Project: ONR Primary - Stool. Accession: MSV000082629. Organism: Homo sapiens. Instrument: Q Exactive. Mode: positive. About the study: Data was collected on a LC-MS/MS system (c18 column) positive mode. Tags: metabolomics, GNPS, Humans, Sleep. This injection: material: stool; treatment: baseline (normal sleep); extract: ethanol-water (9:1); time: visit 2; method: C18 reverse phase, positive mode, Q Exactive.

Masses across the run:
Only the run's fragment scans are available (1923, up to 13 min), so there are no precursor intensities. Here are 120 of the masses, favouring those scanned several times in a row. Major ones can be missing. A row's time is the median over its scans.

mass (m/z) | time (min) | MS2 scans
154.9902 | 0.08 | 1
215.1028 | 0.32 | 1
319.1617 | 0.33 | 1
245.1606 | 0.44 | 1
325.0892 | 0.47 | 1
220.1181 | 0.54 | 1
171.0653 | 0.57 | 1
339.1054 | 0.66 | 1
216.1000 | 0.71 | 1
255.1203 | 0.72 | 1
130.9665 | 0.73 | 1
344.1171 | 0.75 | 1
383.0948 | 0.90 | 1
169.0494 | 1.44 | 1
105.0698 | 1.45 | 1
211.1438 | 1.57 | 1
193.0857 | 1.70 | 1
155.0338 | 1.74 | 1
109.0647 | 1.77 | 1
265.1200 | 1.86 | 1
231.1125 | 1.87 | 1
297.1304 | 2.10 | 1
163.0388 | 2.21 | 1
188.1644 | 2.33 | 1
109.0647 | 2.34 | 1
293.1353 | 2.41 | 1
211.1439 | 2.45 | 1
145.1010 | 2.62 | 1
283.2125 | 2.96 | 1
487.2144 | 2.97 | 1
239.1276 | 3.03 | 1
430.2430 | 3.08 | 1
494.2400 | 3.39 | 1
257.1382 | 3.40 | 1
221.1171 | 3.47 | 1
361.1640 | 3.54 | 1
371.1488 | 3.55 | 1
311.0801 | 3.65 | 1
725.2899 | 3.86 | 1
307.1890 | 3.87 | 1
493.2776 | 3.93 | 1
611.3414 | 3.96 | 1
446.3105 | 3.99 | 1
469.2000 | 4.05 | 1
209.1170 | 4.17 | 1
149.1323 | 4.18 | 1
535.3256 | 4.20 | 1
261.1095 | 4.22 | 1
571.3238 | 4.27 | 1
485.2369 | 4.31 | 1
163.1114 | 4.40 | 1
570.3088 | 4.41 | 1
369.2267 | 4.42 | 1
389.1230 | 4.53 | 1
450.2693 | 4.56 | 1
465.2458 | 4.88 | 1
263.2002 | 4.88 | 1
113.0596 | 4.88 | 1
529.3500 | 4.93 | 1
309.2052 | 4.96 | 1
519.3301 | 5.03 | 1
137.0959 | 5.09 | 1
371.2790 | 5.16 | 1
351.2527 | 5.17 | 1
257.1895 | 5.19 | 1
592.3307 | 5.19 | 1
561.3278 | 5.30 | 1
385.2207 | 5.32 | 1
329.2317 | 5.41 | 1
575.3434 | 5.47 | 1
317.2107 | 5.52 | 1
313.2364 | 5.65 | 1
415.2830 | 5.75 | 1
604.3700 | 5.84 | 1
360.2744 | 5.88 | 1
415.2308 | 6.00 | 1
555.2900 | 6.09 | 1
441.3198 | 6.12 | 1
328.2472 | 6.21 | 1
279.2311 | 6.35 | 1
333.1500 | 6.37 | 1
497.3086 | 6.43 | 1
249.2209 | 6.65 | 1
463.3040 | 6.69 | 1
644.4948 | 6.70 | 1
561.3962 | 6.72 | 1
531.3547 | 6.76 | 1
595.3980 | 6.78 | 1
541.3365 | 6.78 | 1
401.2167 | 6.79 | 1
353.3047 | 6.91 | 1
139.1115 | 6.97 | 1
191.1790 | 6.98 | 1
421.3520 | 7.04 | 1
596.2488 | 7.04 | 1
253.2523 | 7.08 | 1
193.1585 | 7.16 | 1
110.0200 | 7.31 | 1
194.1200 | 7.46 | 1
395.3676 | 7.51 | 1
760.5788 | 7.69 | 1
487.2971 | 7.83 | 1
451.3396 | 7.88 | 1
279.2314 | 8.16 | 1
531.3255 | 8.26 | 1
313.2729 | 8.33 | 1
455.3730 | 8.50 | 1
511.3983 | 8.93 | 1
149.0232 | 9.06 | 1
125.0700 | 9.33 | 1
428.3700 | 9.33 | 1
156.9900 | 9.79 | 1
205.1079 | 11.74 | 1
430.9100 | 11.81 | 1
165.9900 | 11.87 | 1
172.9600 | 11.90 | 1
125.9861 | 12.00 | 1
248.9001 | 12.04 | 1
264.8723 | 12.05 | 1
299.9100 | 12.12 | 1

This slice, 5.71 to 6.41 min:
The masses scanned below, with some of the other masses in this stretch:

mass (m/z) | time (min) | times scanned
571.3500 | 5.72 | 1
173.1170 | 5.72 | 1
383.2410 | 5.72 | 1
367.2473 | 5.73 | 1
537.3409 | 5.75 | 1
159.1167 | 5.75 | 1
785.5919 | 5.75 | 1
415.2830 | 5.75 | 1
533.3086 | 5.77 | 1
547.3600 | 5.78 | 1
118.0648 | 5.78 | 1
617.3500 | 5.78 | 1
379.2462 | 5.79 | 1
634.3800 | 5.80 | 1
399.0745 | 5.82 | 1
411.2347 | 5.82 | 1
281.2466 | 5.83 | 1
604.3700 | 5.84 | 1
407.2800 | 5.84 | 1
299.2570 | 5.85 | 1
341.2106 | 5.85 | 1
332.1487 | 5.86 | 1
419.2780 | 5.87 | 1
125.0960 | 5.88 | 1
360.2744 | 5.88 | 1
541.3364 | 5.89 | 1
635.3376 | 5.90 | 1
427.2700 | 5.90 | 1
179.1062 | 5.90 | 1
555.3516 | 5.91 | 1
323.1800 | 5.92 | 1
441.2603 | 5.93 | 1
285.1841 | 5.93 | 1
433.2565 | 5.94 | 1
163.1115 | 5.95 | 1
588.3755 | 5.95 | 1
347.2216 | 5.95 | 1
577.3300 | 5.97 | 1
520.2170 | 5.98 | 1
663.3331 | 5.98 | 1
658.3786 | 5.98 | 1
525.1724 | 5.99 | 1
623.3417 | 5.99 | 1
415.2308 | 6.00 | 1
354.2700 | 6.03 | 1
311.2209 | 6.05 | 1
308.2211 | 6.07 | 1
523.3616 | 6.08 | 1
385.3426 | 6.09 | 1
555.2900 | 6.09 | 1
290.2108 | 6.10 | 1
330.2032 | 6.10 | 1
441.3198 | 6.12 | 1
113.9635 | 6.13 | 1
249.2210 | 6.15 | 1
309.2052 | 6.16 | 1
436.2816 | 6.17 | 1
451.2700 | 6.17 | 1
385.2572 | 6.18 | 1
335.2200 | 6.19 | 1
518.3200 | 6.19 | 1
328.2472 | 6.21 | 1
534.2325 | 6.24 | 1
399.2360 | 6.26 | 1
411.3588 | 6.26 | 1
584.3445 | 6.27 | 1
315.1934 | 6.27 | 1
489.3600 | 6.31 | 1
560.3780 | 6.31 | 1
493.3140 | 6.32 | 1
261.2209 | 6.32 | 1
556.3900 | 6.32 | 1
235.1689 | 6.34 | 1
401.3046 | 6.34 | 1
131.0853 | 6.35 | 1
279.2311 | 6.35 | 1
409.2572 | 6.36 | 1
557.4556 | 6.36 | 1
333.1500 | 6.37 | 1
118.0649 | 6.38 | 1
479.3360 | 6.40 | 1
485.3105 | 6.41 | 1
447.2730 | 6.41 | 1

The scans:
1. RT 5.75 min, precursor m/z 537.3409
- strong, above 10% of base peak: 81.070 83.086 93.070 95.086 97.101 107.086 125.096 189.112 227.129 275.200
Ranked ion formulas (unconfirmed): C30H49O8+, score 0.84. If right, neutral C30H48O8, [M+H]+. Under C30H49O8+: assigned ions: 275.200 C18H27O2+, 227.129 C12H19O4+, 189.112 C9H17O4+, 125.096 C8H13O+, 107.086 C8H11+, 97.101 C7H13+, 95.086 C7H11+, 93.070 C7H9+, 83.086 C6H11+, 81.070 C6H9+. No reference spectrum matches. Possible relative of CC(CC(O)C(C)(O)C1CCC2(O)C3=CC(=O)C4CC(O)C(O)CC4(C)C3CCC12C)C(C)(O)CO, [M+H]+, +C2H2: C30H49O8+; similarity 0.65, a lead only.

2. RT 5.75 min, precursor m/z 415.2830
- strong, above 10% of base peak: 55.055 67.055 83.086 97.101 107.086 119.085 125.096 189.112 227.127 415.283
C24H40NaO4+; most likely C24H40O4 as [M+Na]+. No structure assigned. Another ion of the same compound would help confirm this. Estimated probability 0.71.
Peak assignments:
- 415.283: precursor
- 227.127: C12H19O4+
- 189.112: C9H17O4+
- 125.096: C8H13O+
- 119.085: C9H11+
- 107.086: C8H11+
- 97.101: C7H13+
- 83.086: C6H11+
- 67.055: C5H7+
- 55.055: C4H7+

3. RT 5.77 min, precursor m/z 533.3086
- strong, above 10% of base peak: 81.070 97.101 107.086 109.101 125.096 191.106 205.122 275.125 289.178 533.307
By mass alone: 125.096 C8H13O+, 109.101 C8H13+, 107.086 C8H11+, 97.101 C7H13+, 81.070 C6H9+. Ranked ion formulas (unconfirmed): C28H46NaO8+, score 0.12. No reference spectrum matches.

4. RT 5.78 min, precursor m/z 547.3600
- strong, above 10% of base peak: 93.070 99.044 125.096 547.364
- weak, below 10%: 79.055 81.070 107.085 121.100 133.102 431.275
By mass alone: 133.102 C10H13+, 125.096 C8H13O+, 107.085 C8H11+, 99.044 C5H7O2+, 93.070 C7H9+, 81.070 C6H9+, 79.055 C6H7+. No confident formula. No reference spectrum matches.

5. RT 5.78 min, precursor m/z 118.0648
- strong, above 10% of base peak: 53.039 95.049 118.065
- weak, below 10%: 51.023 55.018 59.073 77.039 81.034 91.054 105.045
Tentative composition C8H8N+.

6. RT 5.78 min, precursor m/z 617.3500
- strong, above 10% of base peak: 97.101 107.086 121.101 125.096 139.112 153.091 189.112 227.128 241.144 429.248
Tentative composition C31H53O12+.
Peak assignments:
- 429.248: C22H37O8+
- 241.144: C13H21O4+
- 227.128: C12H19O4+
- 189.112: C9H17O4+
- 153.091: C9H13O2+
- 139.112: C9H15O+
- 125.096: C8H13O+
- 107.086: C8H11+
- 97.101: C7H13+

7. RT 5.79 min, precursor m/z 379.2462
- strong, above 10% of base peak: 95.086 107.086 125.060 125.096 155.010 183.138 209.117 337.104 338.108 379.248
By mass alone: 125.096 C8H13O+, 125.060 C7H9O2+, 107.086 C8H11+, 95.086 C7H11+. No confident formula. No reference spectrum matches.

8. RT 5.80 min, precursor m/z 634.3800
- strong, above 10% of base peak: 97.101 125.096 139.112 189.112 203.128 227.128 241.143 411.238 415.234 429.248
Tentative composition C31H56NO12+.
Peak assignments:
- 429.248: C22H37O8+
- 415.234: C21H35O8+
- 411.238: C22H35O7+
- 241.143: C13H21O4+
- 227.128: C12H19O4+
- 203.128: C10H19O4+
- 189.112: C9H17O4+
- 139.112: C9H15O+
- 125.096: C8H13O+
- 97.101: C7H13+

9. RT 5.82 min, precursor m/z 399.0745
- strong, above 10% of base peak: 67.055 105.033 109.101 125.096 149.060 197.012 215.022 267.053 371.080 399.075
Neutral losses: CO to 371.080. Ranked ion formulas (unconfirmed): C17H19O9S+, score 0.57. If right, neutral C17H18O9S, [M+H]+. Under C17H19O9S+: fragment formulas: 371.080 C16H19O8S+, 267.053 C9H15O7S+, 215.022 C5H11O7S+, 197.012 C5H9O6S+, 149.060 C9H9O2+, 125.096 C8H13O+, 109.101 C8H13+, 105.033 C7H5O+, 67.055 C5H7+. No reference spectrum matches.

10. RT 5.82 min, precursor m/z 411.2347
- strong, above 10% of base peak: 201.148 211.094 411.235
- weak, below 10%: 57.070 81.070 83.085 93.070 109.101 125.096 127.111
Tentative composition C20H36NaO7+.
Peak assignments:
- 411.235: precursor
- 211.094: C9H16NaO4+
- 201.148: C11H21O3+
- 127.111: C8H15O+
- 125.096: C8H13O+
- 109.101: C8H13+
- 93.070: C7H9+
- 83.085: C6H11+
- 81.070: C6H9+
- 57.070: C4H9+

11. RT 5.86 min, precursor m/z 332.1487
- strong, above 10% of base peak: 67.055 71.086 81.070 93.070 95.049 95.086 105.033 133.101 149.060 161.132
Tentative composition C18H22NO5+. Estimated probability 0.81.
Peak assignments:
- 161.132: C12H17+
- 149.060: C9H9O2+
- 133.101: C10H13+
- 105.033: C7H5O+
- 95.086: C7H11+
- 95.049: C6H7O+
- 93.070: C7H9+
- 81.070: C6H9+
- 71.086: C5H11+
- 67.055: C5H7+

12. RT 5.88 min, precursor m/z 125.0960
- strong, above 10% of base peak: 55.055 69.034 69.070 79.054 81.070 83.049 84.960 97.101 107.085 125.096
C8H13O+; most likely C8H12O as [M+H]+. No structure assigned. Estimated probability 0.78.
Peak assignments:
- 125.096: precursor
- 107.085: C8H11+ loss of H2O
- 97.101: C7H13+ loss of CO
- 83.049: C5H7O+ loss of C3H6
- 81.070: C6H9+ loss of C2H4O
- 79.054: C6H7+ loss of C2H6O
- 69.070: C5H9+ loss of C3H4O
- 69.034: C4H5O+ loss of C4H8
- 55.055: C4H7+ loss of C4H6O

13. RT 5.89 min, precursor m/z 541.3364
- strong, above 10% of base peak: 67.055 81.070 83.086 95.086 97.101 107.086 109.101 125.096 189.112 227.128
Ranked ion formulas (unconfirmed): C29H49O9+, score 0.85. Under C29H49O9+: assigned ions: 227.128 C12H19O4+, 189.112 C9H17O4+, 125.096 C8H13O+, 109.101 C8H13+, 107.086 C8H11+, 97.101 C7H13+, 95.086 C7H11+, 83.086 C6H11+, 81.070 C6H9+, 67.055 C5H7+. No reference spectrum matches.

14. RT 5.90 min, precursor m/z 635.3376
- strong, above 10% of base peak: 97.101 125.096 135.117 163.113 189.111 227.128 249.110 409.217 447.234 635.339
Tentative composition C32H52NaO11+. Another ion of the same compound would help confirm this. Estimated probability 0.66.
Peak assignments:
- 635.339: precursor
- 447.234: C23H36NaO7+
- 249.110: C12H18NaO4+
- 227.128: C12H19O4+
- 189.111: C9H17O4+
- 163.113: C11H15O+
- 135.117: C10H15+
- 125.096: C8H13O+
- 97.101: C7H13+

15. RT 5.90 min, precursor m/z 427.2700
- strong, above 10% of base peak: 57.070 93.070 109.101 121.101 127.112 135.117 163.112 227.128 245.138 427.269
By mass alone: 163.112 C11H15O+, 135.117 C10H15+, 127.112 C8H15O+, 109.101 C8H13+, 93.070 C7H9+, 57.070 C4H9+. Ranked ion formulas (unconfirmed): C23H39O7+, score 0.33. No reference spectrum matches. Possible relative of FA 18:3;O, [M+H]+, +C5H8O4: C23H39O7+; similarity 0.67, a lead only.

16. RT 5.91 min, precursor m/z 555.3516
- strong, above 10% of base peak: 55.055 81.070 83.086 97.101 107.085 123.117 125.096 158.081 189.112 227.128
Tentative composition C30H51O9+. Estimated probability 0.56.
Peak assignments:
- 227.128: C12H19O4+
- 189.112: C9H17O4+
- 125.096: C8H13O+
- 123.117: C9H15+
- 107.085: C8H11+
- 97.101: C7H13+
- 83.086: C6H11+
- 81.070: C6H9+
- 55.055: C4H7+

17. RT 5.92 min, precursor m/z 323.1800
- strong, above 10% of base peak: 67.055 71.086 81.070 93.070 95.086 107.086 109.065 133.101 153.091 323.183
By mass alone: 133.101 C10H13+, 109.065 C7H9O+, 107.086 C8H11+, 95.086 C7H11+, 93.070 C7H9+, 81.070 C6H9+, 71.086 C5H11+, 67.055 C5H7+. Ranked ion formulas (unconfirmed): C13H27N2O7+, score 0.16. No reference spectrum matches.

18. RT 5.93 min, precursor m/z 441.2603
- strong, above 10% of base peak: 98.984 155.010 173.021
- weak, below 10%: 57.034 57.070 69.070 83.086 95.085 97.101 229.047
A weak lead: LPG O-14:1, C20H41O8P, [M+H]+. Estimated probability 0.64.
Peak assignments:
- 229.047: C6H14O7P+
- 173.021: C3H10O6P+
- 155.010: C3H8O5P+
- 98.984: H4O4P+
- 97.101: C7H13+
- 95.085: C7H11+
- 83.086: C6H11+
- 69.070: C5H9+
- 57.070: C4H9+
- 57.034: C3H5O+

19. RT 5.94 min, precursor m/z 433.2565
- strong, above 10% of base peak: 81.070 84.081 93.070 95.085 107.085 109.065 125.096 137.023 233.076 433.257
By mass alone: 125.096 C8H13O+, 109.065 C7H9O+, 107.085 C8H11+, 95.085 C7H11+, 93.070 C7H9+, 84.081 C5H10N+, 81.070 C6H9+. Commonly read as 84.081 (lysine or pipecolate immonium), though other structures fit. No confident formula. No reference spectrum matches.

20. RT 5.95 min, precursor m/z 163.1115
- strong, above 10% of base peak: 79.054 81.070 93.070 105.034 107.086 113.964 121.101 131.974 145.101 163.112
The ion is C11H15O+. Estimated probability 1.00.
Peak assignments:
- 163.112: precursor
- 145.101: C11H13+ loss of H2O
- 107.086: C8H11+ loss of C3H4O
- 105.034: C7H5O+ loss of C4H10
- 93.070: C7H9+ loss of C4H6O
- 81.070: C6H9+ loss of C5H6O
- 79.054: C6H7+ loss of C5H8O

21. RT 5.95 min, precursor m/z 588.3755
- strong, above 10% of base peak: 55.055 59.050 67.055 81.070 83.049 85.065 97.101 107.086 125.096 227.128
Tentative composition C30H54NO10+. This scan alone may not settle the call. Estimated probability 0.72.
Peak assignments:
- 227.128: C12H19O4+
- 125.096: C8H13O+
- 107.086: C8H11+
- 97.101: C7H13+
- 85.065: C5H9O+
- 83.049: C5H7O+
- 81.070: C6H9+
- 67.055: C5H7+
- 59.050: C3H7O+
- 55.055: C4H7+

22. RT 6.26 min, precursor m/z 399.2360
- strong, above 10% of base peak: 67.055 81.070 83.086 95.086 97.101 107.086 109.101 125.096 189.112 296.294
By mass alone: 125.096 C8H13O+, 109.101 C8H13+, 107.086 C8H11+, 97.101 C7H13+, 95.086 C7H11+, 83.086 C6H11+, 81.070 C6H9+, 67.055 C5H7+. Ranked ion formulas (unconfirmed): C21H35O7+, score 0.35. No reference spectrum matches. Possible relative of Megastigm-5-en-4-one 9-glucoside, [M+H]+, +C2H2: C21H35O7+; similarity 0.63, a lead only.

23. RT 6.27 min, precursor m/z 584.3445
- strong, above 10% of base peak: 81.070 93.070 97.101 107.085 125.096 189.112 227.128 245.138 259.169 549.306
C30H50NO10+; most likely C30H46O10 as [M+NH4]+. No structure assigned. Estimated probability 0.77.
Peak assignments:
- 549.306: C30H45O9+ loss of H2O + NH3
- 259.169: C17H23O2+
- 245.138: C12H21O5+
- 227.128: C12H19O4+
- 189.112: C9H17O4+
- 125.096: C8H13O+
- 107.085: C8H11+
- 97.101: C7H13+
- 93.070: C7H9+
- 81.070: C6H9+

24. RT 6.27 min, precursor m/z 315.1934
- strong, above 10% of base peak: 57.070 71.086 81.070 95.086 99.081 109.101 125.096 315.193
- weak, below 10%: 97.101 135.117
By mass alone: 135.117 C10H15+, 125.096 C8H13O+, 109.101 C8H13+, 99.081 C6H11O+, 97.101 C7H13+, 95.086 C7H11+, 81.070 C6H9+, 71.086 C5H11+, 57.070 C4H9+. Ranked ion formulas (unconfirmed): C18H28NaO3+, score 0.10. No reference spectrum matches. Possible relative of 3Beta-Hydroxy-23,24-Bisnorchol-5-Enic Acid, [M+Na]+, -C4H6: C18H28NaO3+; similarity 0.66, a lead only.

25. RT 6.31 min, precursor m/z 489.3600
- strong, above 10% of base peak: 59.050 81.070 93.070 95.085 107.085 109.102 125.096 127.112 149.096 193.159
By mass alone: 149.096 C10H13O+, 127.112 C8H15O+, 125.096 C8H13O+, 109.102 C8H13+, 107.085 C8H11+, 95.085 C7H11+, 93.070 C7H9+, 81.070 C6H9+, 59.050 C3H7O+. Ranked ion formulas (unconfirmed): C27H53O5S+, score 0.48. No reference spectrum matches.

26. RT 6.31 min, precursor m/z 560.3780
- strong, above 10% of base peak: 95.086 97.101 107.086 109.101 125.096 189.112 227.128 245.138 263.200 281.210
Ranked ion formulas (unconfirmed): C29H54NO9+, score 0.75. Under C29H54NO9+: peaks explained: 281.210 C17H29O3+, 263.200 C17H27O2+, 245.138 C12H21O5+, 227.128 C12H19O4+, 189.112 C9H17O4+, 125.096 C8H13O+, 109.101 C8H13+, 107.086 C8H11+, 97.101 C7H13+, 95.086 C7H11+. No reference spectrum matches.

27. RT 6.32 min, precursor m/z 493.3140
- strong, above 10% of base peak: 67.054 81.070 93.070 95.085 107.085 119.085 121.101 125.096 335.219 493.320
By mass alone: 125.096 C8H13O+, 119.085 C9H11+, 107.085 C8H11+, 95.085 C7H11+, 93.070 C7H9+, 81.070 C6H9+, 67.054 C5H7+. No confident formula. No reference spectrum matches.

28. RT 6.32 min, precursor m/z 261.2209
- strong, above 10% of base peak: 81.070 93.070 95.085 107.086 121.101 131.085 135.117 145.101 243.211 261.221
A weak lead: FA 18:3, C18H30O2, [M+H-H2O]+. Estimated probability 0.54.
Peak assignments:
- 261.221: precursor
- 243.211: C18H27+ loss of H2O
- 145.101: C11H13+
- 135.117: C10H15+
- 131.085: C10H11+
- 107.086: C8H11+
- 95.085: C7H11+
- 93.070: C7H9+
- 81.070: C6H9+

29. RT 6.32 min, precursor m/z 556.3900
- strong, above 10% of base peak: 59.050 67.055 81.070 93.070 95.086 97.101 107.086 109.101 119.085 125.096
By mass alone: 125.096 C8H13O+, 119.085 C9H11+, 109.101 C8H13+, 107.086 C8H11+, 97.101 C7H13+, 95.086 C7H11+, 93.070 C7H9+, 81.070 C6H9+, 67.055 C5H7+, 59.050 C3H7O+. Ranked ion formulas (unconfirmed): C34H55NO3P+, score 0.09. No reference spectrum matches.

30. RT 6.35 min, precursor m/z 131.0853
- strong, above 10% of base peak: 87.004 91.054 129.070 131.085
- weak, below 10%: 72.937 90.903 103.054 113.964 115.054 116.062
Tentative composition C10H11+. Estimated probability 0.70.
Peak assignments:
- 131.085: precursor
- 116.062: C9H8+•
- 115.054: C9H7+ loss of CH4
- 103.054: C8H7+ loss of C2H4
- 91.054: C7H7+ loss of C3H4

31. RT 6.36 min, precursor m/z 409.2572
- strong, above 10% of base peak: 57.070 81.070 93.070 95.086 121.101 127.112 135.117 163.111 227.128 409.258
Ranked ion formulas (unconfirmed): C23H37O6+, score 0.81. Under C23H37O6+: peaks explained: 227.128 C12H19O4+, 163.111 C11H15O+, 135.117 C10H15+, 127.112 C8H15O+, 95.086 C7H11+, 93.070 C7H9+, 81.070 C6H9+, 57.070 C4H9+. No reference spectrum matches.

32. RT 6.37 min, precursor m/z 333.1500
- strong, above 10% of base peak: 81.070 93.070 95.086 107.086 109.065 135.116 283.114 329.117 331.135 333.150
By mass alone: 135.116 C10H15+, 109.065 C7H9O+, 107.086 C8H11+, 95.086 C7H11+, 93.070 C7H9+, 81.070 C6H9+. No confident formula. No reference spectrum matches.

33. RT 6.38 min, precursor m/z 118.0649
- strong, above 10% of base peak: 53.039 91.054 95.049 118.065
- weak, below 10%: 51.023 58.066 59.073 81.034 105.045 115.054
Tentative composition C8H8N+.

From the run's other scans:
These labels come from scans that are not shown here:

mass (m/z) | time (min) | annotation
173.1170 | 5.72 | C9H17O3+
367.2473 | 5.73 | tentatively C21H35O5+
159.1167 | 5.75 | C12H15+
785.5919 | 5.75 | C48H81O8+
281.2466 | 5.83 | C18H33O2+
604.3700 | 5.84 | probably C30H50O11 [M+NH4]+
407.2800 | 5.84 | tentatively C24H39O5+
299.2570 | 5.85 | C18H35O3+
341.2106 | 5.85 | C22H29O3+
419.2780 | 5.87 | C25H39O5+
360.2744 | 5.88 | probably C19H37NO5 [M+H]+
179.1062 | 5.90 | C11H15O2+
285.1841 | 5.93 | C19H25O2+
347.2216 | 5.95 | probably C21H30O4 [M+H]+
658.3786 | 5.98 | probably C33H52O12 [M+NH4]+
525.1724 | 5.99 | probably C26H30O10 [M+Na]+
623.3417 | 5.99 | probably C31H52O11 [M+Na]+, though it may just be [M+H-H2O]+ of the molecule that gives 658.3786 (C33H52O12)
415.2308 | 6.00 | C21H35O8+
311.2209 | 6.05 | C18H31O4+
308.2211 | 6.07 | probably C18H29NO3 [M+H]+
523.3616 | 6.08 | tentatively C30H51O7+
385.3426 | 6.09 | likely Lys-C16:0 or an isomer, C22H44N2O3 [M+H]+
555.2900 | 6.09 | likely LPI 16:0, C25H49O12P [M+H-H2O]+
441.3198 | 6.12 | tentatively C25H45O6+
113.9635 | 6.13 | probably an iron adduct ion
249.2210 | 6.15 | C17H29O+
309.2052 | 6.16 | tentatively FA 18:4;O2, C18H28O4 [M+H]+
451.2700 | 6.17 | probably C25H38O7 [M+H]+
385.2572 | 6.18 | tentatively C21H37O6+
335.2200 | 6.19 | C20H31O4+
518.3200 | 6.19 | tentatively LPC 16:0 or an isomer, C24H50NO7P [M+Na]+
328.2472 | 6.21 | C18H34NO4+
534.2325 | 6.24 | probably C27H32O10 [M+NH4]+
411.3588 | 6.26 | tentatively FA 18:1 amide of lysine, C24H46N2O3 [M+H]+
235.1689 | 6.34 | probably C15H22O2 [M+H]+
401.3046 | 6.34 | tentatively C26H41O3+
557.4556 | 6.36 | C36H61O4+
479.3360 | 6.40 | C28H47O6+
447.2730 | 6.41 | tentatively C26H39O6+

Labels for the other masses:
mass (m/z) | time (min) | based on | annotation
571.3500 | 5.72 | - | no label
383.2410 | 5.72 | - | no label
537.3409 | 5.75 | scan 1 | no label
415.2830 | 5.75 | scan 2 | probably C24H40O4 [M+Na]+
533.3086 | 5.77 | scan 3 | no label
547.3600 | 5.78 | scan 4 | no label
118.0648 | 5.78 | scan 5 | tentatively C8H8N+
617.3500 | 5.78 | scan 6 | tentatively C31H53O12+
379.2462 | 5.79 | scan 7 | no label
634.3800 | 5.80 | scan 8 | tentatively C31H56NO12+
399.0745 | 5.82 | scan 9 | no label
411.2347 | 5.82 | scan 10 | tentatively C20H36NaO7+
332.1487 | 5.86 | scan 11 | tentatively C18H22NO5+
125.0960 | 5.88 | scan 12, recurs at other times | probably C8H12O [M+H]+ (perhaps background, or a peak's tail)
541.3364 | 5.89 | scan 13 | no label
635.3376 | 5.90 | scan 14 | tentatively C32H52NaO11+
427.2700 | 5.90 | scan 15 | no label
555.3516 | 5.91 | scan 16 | tentatively C30H51O9+
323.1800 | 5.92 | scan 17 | no label
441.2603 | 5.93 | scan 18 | tentatively LPG O-14:1, C20H41O8P [M+H]+
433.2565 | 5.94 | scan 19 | no label
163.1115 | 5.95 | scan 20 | C11H15O+
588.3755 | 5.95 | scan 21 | tentatively C30H54NO10+
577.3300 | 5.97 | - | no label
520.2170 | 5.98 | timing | probably [M+NH4]+ of the molecule that gives 525.1724 (C26H30O10)
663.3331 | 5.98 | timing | probably [M+Na]+ of the molecule that gives 658.3786 (C33H52O12)
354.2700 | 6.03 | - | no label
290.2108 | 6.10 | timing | probably [M+H-H2O]+ of the molecule that gives 308.2211 (C18H29NO3)
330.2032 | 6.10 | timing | probably [M+Na]+ of the molecule that gives 308.2211 (C18H29NO3)
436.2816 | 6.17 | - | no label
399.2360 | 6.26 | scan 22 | no label
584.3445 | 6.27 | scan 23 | probably C30H46O10 [M+NH4]+
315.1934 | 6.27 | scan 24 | no label
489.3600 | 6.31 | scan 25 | no label
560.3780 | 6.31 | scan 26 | no label
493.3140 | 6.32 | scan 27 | no label
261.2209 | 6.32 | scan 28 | tentatively FA 18:3, C18H30O2 [M+H-H2O]+
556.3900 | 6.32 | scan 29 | no label
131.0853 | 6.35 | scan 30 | tentatively C10H11+
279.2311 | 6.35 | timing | probably [M+H]+ of the molecule that gives 261.2209 (tentatively FA 18:3)
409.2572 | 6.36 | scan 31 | no label
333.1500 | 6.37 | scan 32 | no label
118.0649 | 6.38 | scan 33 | tentatively C8H8N+
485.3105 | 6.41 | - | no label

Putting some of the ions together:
- At 5.98 min, 2 masses probably come from one molecule, C33H52O12: 658.3786 [M+NH4]+ and 663.3331 [M+Na]+.
- At 5.99 min, 2 masses probably come from one molecule, C26H30O10: 525.1724 [M+Na]+ and 520.2170 [M+NH4]+.
- At 6.07 min, 3 masses probably come from one molecule, C18H29NO3: 308.2211 [M+H]+, 330.2032 [M+Na]+ and 290.2108 [M+H-H2O]+.
- At 6.32 min, 2 masses probably come from one molecule, tentatively FA 18:3 (C18H30O2): 261.2209 [M+H-H2O]+ and 279.2311 [M+H]+.